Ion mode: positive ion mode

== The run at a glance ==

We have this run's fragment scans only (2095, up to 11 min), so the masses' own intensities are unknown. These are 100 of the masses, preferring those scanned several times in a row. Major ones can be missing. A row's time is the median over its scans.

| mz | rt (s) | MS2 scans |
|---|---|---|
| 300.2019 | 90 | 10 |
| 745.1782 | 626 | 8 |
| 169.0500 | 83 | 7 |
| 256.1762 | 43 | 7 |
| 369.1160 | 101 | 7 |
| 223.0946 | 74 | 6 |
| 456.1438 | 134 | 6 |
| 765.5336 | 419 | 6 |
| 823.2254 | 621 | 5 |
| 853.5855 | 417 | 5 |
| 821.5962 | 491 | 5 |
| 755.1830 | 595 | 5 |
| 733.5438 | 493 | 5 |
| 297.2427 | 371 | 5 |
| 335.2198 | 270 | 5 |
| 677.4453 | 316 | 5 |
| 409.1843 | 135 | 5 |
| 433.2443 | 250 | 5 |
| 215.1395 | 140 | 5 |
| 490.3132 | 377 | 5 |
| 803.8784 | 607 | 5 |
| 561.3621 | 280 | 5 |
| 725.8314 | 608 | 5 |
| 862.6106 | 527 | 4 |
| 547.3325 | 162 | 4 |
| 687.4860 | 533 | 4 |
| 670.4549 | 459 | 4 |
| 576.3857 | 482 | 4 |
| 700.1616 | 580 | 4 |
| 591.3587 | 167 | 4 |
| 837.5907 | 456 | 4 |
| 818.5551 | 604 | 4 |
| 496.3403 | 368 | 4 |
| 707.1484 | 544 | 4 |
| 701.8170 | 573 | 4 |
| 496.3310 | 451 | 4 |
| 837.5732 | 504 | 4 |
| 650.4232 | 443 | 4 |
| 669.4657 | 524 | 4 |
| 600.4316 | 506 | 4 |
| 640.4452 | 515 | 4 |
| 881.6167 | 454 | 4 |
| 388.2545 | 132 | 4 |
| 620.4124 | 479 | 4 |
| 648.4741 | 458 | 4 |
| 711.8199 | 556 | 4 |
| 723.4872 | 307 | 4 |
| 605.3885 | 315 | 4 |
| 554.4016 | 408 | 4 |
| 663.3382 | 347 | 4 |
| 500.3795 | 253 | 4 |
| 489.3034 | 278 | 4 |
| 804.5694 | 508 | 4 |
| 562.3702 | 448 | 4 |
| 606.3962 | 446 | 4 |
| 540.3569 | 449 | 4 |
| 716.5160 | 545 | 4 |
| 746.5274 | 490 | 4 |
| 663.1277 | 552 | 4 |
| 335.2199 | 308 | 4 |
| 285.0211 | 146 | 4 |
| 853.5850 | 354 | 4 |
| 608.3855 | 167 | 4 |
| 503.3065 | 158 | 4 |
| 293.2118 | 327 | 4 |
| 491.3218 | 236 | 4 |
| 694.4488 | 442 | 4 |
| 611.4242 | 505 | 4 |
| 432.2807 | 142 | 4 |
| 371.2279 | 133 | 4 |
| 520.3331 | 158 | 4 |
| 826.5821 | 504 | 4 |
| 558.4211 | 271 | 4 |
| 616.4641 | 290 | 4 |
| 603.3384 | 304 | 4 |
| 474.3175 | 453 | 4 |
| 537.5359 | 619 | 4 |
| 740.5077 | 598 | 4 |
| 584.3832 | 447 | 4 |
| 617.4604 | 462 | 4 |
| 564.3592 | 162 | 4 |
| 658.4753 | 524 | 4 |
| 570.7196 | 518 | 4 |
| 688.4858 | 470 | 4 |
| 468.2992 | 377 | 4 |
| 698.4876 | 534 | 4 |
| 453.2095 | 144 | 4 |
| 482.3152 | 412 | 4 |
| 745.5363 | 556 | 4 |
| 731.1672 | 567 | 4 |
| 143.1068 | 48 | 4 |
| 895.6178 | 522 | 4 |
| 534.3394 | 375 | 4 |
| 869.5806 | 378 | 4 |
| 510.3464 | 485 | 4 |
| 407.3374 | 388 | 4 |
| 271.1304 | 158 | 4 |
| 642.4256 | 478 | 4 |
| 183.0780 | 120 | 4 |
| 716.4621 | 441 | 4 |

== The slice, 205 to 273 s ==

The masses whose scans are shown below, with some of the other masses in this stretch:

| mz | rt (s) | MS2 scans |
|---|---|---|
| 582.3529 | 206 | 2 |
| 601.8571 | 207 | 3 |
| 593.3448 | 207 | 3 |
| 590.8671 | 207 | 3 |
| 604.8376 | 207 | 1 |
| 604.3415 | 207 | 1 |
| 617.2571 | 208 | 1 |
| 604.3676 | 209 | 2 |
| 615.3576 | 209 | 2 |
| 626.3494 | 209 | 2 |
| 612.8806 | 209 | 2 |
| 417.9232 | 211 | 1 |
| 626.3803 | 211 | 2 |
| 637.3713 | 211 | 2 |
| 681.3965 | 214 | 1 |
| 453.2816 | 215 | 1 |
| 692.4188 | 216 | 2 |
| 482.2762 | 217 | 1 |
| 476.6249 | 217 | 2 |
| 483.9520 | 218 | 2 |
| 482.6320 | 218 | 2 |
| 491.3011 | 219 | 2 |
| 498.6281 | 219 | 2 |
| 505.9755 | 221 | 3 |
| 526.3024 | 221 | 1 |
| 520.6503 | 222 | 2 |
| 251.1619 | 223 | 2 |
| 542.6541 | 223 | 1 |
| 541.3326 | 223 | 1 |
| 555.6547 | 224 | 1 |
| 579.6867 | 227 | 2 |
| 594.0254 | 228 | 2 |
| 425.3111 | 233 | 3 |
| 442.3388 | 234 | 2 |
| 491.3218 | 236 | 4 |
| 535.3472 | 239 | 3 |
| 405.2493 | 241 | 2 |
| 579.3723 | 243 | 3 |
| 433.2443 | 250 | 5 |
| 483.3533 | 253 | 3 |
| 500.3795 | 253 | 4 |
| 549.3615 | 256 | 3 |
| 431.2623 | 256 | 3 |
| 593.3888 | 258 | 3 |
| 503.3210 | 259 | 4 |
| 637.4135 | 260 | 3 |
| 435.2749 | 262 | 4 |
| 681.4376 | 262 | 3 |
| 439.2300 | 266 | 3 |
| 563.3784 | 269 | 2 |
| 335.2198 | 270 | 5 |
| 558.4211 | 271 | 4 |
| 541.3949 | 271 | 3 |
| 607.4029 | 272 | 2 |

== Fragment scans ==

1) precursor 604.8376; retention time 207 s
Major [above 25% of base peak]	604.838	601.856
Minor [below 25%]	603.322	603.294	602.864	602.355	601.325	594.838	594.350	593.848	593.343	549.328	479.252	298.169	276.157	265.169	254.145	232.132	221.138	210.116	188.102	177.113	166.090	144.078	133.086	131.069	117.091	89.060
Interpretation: By mass alone: 133.086 C6H13O3+, 89.060 C4H9O2+. Commonly read as 133.086 (polyethylene glycol unit), 89.060 (polyethylene glycol unit), though other structures fit.

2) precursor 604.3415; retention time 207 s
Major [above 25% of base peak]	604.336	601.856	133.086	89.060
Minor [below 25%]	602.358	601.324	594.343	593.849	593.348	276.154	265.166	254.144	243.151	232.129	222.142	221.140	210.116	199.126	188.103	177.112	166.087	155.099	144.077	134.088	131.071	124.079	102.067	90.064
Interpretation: By mass alone: 166.087 C9H12NO2+, 133.086 C6H13O3+, 89.060 C4H9O2+. Commonly read as 133.086 (polyethylene glycol unit), 89.060 (polyethylene glycol unit), though other structures fit.

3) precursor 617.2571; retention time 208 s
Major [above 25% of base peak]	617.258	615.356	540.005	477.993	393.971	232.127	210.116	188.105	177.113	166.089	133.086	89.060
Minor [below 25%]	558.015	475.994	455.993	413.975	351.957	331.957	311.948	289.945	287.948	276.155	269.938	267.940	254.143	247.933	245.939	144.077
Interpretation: Ion formula probably C30H42NaO12+. A better scan would help confirm this. Much of the strong signal is not assigned to this ion.

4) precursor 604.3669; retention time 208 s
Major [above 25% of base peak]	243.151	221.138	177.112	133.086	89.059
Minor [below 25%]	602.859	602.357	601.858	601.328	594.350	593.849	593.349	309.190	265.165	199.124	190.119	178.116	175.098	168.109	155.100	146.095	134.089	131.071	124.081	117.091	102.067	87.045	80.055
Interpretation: Ion formula probably C30H54NO11+. A better scan would help confirm this.
Peak assignments:
- m/z 309.190 C14H29O7+
- m/z 265.165 C12H25O6+
- m/z 221.138 C10H21O5+
- m/z 177.112 C8H17O4+
- m/z 133.086 C6H13O3+
- m/z 131.071 C6H11O3+
- m/z 117.091 C6H13O2+
- m/z 89.059 C4H9O2+
- m/z 87.045 C4H7O2+

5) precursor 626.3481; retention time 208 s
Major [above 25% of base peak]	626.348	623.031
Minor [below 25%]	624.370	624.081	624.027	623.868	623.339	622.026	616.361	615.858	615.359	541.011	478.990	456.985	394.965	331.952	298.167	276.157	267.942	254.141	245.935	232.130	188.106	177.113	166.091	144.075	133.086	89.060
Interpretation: Ion formula probably C30H53NNaO11+. Another ion of the same compound would help confirm this.

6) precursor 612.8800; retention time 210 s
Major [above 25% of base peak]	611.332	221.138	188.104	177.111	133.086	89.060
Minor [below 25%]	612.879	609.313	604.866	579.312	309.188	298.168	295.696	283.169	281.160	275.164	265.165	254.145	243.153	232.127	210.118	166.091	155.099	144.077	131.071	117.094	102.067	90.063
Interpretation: By mass alone: 133.086 C6H13O3+, 89.060 C4H9O2+. Commonly read as 133.086 (polyethylene glycol unit), 89.060 (polyethylene glycol unit), though other structures fit.

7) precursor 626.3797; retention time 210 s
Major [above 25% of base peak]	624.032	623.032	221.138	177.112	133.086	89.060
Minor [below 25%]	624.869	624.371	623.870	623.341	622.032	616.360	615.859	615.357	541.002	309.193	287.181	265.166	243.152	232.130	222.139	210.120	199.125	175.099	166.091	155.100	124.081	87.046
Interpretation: By mass alone: 133.086 C6H13O3+, 89.060 C4H9O2+. Commonly read as 133.086 (polyethylene glycol unit), 89.060 (polyethylene glycol unit), though other structures fit.

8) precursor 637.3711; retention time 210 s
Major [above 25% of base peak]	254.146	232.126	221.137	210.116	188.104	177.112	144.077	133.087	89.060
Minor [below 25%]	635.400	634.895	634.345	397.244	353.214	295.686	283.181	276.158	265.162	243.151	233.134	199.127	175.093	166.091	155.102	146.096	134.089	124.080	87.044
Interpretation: By mass alone: 146.096 C10H12N+, 89.060 C4H9O2+, 87.044 C4H7O2+. Commonly read as 89.060 (polyethylene glycol unit), though other structures fit.

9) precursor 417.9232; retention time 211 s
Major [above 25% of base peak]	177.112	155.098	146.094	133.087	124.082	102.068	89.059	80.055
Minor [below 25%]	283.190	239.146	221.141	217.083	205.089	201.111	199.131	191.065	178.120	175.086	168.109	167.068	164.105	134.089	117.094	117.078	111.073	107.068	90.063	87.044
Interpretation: By mass alone: 89.059 C4H9O2+, 87.044 C4H7O2+. Commonly read as 89.059 (polyethylene glycol unit), though other structures fit.

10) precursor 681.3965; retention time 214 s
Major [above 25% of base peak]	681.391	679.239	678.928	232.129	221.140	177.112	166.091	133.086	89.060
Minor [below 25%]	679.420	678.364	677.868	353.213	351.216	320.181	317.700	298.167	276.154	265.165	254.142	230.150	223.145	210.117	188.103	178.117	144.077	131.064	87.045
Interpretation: By mass alone: 133.086 C6H13O3+, 89.060 C4H9O2+. Commonly read as 133.086 (polyethylene glycol unit), 89.060 (polyethylene glycol unit), though other structures fit.

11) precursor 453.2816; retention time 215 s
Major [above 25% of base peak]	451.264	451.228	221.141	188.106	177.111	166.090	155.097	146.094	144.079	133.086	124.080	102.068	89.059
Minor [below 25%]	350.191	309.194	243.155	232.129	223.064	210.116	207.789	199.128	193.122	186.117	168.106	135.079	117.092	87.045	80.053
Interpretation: By mass alone: 133.086 C6H13O3+, 89.059 C4H9O2+, 87.045 C4H7O2+. Commonly read as 133.086 (polyethylene glycol unit), 89.059 (polyethylene glycol unit), though other structures fit.

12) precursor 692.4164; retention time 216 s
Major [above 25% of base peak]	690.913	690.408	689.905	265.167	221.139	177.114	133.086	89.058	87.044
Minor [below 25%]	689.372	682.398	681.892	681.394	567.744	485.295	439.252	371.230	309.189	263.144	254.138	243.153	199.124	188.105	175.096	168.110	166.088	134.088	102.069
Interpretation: By mass alone: 133.086 C6H13O3+, 87.044 C4H7O2+. Commonly read as 133.086 (polyethylene glycol unit), though other structures fit.

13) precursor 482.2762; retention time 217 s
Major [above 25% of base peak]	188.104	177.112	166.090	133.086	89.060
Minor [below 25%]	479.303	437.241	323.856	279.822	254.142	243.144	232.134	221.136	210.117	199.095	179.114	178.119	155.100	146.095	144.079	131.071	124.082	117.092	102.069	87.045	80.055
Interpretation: By mass alone: 133.086 C6H13O3+, 89.060 C4H9O2+. Commonly read as 133.086 (polyethylene glycol unit), 89.060 (polyethylene glycol unit), though other structures fit.

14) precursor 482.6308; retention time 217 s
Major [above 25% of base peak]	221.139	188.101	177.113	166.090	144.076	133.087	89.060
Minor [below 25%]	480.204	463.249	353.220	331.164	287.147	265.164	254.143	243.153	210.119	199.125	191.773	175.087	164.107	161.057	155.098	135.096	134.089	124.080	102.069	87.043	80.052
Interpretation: By mass alone: 164.107 C10H14NO+, 144.076 C5H10N3O2+, 89.060 C4H9O2+, 87.043 C4H7O2+. Commonly read as 89.060 (polyethylene glycol unit), though other structures fit.

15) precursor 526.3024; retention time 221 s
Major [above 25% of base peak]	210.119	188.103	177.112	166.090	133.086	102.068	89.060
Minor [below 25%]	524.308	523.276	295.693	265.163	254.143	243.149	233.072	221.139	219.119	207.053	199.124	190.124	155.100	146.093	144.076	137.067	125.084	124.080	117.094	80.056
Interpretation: By mass alone: 133.086 C6H13O3+, 89.060 C4H9O2+. Commonly read as 133.086 (polyethylene glycol unit), 89.060 (polyethylene glycol unit), though other structures fit.

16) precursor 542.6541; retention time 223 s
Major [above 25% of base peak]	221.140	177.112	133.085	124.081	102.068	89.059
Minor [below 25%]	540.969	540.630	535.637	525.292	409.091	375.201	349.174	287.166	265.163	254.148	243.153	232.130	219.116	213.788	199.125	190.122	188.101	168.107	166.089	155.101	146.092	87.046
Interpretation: By mass alone: 146.092 C5H12N3O2+, 89.059 C4H9O2+. Commonly read as 89.059 (polyethylene glycol unit), though other structures fit.

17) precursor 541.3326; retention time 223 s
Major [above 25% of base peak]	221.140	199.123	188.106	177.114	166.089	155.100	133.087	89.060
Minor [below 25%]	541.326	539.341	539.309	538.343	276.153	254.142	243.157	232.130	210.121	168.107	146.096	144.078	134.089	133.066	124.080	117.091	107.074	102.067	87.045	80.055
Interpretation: Ion formula probably C27H50NaO9+. This spectrum alone may not be enough to confirm it.

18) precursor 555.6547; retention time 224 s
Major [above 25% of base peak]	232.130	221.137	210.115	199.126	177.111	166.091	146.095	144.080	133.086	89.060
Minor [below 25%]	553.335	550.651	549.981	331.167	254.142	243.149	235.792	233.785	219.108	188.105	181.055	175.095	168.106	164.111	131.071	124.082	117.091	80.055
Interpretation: By mass alone: 133.086 C6H13O3+, 117.091 C6H13O2+. Commonly read as 133.086 (polyethylene glycol unit), though other structures fit.

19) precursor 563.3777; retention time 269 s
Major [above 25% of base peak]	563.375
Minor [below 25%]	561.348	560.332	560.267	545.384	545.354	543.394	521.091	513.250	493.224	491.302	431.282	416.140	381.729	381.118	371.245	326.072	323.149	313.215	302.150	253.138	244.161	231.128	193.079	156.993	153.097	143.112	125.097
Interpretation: The ion is C27H56NaO10+. Another ion of the same compound would help confirm this.

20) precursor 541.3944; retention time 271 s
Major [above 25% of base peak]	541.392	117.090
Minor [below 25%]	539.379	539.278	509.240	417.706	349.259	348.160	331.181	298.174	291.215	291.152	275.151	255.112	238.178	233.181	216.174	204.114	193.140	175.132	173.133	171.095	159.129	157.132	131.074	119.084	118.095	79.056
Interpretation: [M+H]+ of C27H56O10, probably PPG (9), CC(O)COC(C)COC(C)COC(C)COC(C)COC(C)COC(C)COC(C)COC(C)CO.
Possible structures for C27H56O10 [M+H]+ (probability):
- PPG (9), CC(O)COC(C)COC(C)COC(C)COC(C)COC(C)COC(C)COC(C)COC(C)CO 0.83
- something else 0.17
Peak assignments:
- m/z 541.392 C27H57O10+ (precursor)
- m/z 349.259 C18H37O6+
- m/z 291.215 C15H31O5+
- m/z 175.132 C9H19O3+
- m/z 173.133 C13H17+
- m/z 117.090 C6H13O2+

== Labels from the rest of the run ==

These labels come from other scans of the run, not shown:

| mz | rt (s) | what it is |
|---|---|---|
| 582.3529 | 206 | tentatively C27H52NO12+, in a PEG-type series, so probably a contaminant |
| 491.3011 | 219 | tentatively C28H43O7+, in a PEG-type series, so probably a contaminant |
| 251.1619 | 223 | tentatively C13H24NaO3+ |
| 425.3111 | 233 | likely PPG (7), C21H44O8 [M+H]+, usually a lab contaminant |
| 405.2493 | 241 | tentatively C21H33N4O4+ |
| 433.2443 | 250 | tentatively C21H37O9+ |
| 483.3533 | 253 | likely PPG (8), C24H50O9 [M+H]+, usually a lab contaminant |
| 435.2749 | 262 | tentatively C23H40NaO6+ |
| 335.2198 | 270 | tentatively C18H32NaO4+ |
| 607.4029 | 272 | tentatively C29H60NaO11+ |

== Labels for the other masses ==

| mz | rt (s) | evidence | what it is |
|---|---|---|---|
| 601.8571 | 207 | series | likely an ethoxylated polymer, one of a series 44.026 Da apart in neutral mass |
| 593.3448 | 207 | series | likely an ethoxylated polymer, one of a series 44.026 Da apart in neutral mass |
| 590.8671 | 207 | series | likely an ethoxylated polymer, one of a series 44.026 Da apart in neutral mass |
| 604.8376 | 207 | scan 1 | unknown |
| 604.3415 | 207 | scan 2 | unknown |
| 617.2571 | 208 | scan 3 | tentatively C30H42NaO12+ (the spectrum may be mixed) |
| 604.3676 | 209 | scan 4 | tentatively C30H54NO11+, in a PEG-type series, so probably a contaminant |
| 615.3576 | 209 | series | likely an ethoxylated polymer, one of a series 44.026 Da apart in neutral mass |
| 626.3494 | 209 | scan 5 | tentatively C30H53NNaO11+ |
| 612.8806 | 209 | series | likely an ethoxylated polymer, one of a series 44.026 Da apart in neutral mass |
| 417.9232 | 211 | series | likely an ethoxylated polymer, one of a series 44.026 Da apart in neutral mass |
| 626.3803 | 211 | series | likely an ethoxylated polymer, one of a series 44.026 Da apart in neutral mass |
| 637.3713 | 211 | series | likely an ethoxylated polymer, one of a series 44.026 Da apart in neutral mass |
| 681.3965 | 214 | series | likely an ethoxylated polymer, one of a series 44.026 Da apart in neutral mass |
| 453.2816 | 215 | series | likely an ethoxylated polymer, one of a series 44.026 Da apart in neutral mass |
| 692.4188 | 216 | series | likely an ethoxylated polymer, one of a series 44.026 Da apart in neutral mass |
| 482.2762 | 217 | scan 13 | unknown |
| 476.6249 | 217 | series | likely an ethoxylated polymer, one of a series 44.026 Da apart in neutral mass |
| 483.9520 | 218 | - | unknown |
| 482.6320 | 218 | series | likely an ethoxylated polymer, one of a series 44.026 Da apart in neutral mass |
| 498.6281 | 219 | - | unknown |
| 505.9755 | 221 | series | likely an ethoxylated polymer, one of a series 44.026 Da apart in neutral mass |
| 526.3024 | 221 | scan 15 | unknown |
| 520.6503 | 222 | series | likely an ethoxylated polymer, one of a series 44.026 Da apart in neutral mass |
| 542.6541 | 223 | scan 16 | unknown |
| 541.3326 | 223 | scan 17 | tentatively C27H50NaO9+, in a PEG-type series, so probably a contaminant |
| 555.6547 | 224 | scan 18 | unknown |
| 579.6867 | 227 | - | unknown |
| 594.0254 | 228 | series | likely an ethoxylated polymer, one of a series 44.026 Da apart in neutral mass |
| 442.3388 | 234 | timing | probably [M+NH4]+ of the molecule that gives 425.3111 (likely PPG (7)), usually a lab contaminant |
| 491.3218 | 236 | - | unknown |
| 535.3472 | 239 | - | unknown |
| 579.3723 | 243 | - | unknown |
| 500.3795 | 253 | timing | probably [M+NH4]+ of the molecule that gives 483.3533 (likely PPG (8)), usually a lab contaminant |
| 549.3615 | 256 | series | likely an ethoxylated polymer, one of a series 44.026 Da apart in neutral mass |
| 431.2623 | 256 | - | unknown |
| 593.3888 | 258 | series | likely an ethoxylated polymer, one of a series 44.026 Da apart in neutral mass |
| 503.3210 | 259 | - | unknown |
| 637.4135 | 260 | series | likely an ethoxylated polymer, one of a series 44.026 Da apart in neutral mass |
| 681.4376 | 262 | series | likely an ethoxylated polymer, one of a series 44.026 Da apart in neutral mass |
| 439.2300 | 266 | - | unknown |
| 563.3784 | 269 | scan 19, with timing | probably [M+Na]+ of the molecule that gives 541.3949 (likely PPG (9)), usually a lab contaminant |
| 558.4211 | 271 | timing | probably [M+NH4]+ of the molecule that gives 541.3949 (likely PPG (9)), usually a lab contaminant |
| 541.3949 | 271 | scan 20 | likely PPG (9), C27H56O10 [M+H]+, usually a lab contaminant |

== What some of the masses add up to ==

- At 233 s, 2 masses probably come from one molecule, likely PPG (7) (C21H44O8), usually a lab contaminant: 425.3111 [M+H]+ and 442.3388 [M+NH4]+.
- At 253 s, 2 masses probably come from one molecule, likely PPG (8) (C24H50O9), usually a lab contaminant: 483.3533 [M+H]+ and 500.3795 [M+NH4]+.
- At 271 s, 3 masses probably come from one molecule, likely PPG (9) (C27H56O10), usually a lab contaminant: 541.3949 [M+H]+, 563.3784 [M+Na]+ and 558.4211 [M+NH4]+.